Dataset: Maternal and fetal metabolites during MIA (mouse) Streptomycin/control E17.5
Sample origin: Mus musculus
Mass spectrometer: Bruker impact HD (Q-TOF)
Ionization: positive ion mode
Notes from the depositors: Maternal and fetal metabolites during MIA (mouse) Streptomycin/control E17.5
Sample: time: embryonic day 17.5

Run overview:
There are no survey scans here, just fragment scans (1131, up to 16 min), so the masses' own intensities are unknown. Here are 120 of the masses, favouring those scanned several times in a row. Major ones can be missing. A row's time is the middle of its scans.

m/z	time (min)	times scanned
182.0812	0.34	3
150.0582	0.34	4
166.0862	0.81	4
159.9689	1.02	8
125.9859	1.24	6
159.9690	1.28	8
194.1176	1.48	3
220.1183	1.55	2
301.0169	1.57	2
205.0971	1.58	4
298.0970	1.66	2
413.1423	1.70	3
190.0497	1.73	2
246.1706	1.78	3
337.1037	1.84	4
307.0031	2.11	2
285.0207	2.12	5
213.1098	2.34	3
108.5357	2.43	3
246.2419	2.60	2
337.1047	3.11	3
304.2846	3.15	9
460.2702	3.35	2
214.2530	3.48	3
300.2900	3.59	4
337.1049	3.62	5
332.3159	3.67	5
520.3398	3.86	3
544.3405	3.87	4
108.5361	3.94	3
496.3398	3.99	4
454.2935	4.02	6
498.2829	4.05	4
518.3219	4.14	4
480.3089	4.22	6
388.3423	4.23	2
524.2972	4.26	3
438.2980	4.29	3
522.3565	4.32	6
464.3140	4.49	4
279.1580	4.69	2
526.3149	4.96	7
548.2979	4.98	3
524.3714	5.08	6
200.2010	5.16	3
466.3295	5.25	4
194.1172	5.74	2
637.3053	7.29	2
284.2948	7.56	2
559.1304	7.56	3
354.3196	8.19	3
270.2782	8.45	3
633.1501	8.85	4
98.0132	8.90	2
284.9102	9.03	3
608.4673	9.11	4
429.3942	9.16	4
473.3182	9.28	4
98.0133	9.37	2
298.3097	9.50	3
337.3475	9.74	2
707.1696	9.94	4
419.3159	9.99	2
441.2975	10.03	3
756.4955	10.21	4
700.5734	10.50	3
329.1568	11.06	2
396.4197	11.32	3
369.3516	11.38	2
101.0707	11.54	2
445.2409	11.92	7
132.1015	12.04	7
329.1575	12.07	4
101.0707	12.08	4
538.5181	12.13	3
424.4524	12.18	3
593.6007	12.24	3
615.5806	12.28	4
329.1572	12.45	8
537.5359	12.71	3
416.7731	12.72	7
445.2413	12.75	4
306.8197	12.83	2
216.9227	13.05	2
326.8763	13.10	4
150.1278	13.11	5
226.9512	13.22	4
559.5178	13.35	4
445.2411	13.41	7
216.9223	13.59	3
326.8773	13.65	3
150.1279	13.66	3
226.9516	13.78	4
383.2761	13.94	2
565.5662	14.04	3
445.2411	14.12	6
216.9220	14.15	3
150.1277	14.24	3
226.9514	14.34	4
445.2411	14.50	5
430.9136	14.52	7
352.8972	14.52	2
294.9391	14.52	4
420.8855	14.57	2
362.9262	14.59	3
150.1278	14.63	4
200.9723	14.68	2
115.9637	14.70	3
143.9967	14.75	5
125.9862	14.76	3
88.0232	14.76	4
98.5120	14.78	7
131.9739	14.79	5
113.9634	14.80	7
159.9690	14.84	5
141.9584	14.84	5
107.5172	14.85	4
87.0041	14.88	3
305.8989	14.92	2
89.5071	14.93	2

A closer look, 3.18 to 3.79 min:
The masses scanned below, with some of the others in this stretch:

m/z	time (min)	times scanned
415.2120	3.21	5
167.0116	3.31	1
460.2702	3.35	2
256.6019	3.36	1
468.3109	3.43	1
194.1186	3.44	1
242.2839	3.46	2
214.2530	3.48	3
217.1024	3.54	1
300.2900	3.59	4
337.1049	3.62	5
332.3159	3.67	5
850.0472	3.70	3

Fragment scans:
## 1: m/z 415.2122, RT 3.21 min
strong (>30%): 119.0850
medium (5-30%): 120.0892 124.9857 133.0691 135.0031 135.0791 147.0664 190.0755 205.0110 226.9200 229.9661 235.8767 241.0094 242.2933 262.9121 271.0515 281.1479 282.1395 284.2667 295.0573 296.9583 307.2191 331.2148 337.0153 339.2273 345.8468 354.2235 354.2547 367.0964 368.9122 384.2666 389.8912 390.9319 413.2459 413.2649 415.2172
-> Ion C24H31O6+, likely [M+H]+ of C24H30O6; structure open. Confidence 0.78.
Fragment ions: 415.2172 = C24H31O6+ (precursor); 147.0664 = C6H11O4+; 119.0850 = C9H11+

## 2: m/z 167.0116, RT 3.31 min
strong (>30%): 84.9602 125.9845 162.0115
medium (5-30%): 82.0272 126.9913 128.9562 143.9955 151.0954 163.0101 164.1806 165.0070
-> Likely calcium adduct ion: CaC5H7N2O2+. Confidence 0.86.

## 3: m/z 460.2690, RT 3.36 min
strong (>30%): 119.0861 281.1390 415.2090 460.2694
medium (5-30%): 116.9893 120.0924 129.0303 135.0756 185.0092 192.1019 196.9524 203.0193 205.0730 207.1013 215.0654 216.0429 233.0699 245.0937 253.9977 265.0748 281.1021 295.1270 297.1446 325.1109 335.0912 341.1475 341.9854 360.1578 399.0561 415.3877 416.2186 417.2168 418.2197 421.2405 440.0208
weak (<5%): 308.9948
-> Losses from the precursor: C2H7N to 415.2090.

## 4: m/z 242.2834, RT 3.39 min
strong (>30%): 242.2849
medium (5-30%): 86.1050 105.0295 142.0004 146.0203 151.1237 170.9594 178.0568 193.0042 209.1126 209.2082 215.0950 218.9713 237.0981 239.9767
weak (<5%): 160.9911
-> Best ion formula, uncertain: C16H36N+. A better scan would help confirm this.

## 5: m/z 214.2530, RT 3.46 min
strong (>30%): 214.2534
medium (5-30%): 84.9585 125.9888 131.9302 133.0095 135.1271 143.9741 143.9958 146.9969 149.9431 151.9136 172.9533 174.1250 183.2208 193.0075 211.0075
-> Best ion formula, uncertain: C14H32N+.

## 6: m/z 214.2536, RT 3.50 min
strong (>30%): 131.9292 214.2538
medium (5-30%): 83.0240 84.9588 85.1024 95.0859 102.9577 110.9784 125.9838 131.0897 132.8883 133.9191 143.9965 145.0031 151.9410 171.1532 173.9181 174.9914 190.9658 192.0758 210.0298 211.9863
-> Best ion formula, uncertain: C14H32N+. Some main peaks are unassigned, so the spectrum may be mixed.

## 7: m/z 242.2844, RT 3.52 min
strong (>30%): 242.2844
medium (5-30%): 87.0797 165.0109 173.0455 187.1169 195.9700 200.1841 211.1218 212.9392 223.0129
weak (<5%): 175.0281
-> Best ion formula, uncertain: C16H36N+.

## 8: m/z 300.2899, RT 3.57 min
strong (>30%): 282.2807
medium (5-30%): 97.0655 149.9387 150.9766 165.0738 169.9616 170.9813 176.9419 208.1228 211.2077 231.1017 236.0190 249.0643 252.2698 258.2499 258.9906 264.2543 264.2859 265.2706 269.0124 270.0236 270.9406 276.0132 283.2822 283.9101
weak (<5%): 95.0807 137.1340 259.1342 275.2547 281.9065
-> Ion C18H38NO2+, likely [M+H]+ of C18H37NO2; structure open. Confidence 0.73.
Fragment ions: 282.2807 = C18H36NO+ (loss of H2O); 252.2698 = C17H34N+ (loss of CH4O2); 211.2077 = C14H27O+ (loss of C4H11NO); 137.1340 = C10H17+; 97.0655 = C6H9O+

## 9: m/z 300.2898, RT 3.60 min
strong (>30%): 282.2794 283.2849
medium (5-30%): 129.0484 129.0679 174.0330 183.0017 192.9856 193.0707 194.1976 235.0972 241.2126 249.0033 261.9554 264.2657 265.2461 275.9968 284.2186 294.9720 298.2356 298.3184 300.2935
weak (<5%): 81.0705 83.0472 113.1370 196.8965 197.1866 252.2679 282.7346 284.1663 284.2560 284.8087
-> Ion C18H38NO2+, likely [M+H]+ of C18H37NO2; structure open. Confidence 0.76.
Fragment ions: 300.2935 = C18H38NO2+ (precursor); 282.2794 = C18H36NO+ (loss of H2O); 81.0705 = C6H9+

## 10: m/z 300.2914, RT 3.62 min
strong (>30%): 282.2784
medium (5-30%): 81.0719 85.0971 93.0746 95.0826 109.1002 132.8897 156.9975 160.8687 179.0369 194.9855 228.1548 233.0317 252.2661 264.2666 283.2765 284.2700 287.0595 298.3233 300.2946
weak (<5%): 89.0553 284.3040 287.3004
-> Ion C18H38NO2+, likely [M+H]+ of C18H37NO2; structure open. Confidence 0.80.
Fragment ions: 282.2784 = C18H36NO+ (loss of H2O); 109.1002 = C8H13+

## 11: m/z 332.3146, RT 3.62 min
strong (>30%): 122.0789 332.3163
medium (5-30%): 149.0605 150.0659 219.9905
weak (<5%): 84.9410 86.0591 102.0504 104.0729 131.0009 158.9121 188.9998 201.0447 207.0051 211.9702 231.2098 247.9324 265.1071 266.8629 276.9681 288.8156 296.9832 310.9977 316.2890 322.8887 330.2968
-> Best ion formula, uncertain: C19H42NO3+. A better scan would help confirm this.

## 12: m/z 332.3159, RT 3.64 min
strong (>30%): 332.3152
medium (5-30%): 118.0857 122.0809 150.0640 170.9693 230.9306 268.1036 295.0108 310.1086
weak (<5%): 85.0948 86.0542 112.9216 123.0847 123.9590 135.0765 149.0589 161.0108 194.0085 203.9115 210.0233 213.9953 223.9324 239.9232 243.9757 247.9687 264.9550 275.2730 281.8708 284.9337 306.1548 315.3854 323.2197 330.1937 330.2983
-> Best ion formula, uncertain: C19H42NO3+. A better scan would help confirm this.

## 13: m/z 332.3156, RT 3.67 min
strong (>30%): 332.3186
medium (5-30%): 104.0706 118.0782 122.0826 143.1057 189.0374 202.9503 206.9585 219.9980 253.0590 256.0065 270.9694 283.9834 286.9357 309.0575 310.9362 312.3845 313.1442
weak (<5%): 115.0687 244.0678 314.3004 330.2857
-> Best ion formula, uncertain: C19H42NO3+. A better scan would help confirm this.

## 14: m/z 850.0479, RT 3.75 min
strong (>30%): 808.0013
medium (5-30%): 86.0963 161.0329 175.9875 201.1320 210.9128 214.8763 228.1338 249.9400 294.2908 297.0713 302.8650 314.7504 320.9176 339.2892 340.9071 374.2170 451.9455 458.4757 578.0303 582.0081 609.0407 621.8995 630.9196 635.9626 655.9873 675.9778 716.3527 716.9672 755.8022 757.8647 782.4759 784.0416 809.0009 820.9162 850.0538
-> Losses from the precursor: C3H6 to 808.0013.

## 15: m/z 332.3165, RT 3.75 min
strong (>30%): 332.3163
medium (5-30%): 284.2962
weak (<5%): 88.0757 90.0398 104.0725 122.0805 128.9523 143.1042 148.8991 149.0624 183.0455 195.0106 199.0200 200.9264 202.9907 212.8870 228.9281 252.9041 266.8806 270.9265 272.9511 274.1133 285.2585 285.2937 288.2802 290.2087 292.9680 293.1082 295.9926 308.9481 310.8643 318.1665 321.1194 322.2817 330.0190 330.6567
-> Best ion formula, uncertain: C19H42NO3+. Confidence 0.68.
Fragment ions: 332.3163 = C19H42NO3+ (precursor); 284.2962 = C18H38NO+ (loss of CH4O2); 122.0805 = C4H12NO3+; 88.0757 = C4H10NO+

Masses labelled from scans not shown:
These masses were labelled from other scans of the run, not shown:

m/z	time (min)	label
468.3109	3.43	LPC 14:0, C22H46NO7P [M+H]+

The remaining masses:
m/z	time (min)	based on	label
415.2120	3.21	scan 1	probably C24H30O6 [M+H]+
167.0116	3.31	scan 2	probably a calcium adduct ion
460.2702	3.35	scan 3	unlabelled
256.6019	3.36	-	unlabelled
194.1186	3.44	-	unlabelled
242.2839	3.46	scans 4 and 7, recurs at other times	tentatively C16H36N+ (perhaps background, or a peak's tail)
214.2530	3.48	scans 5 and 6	tentatively C14H32N+
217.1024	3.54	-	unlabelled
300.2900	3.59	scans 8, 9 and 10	probably C18H37NO2 [M+H]+
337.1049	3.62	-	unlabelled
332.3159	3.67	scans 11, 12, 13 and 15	tentatively C19H42NO3+
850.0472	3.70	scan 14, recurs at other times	unlabelled (perhaps background, or a peak's tail)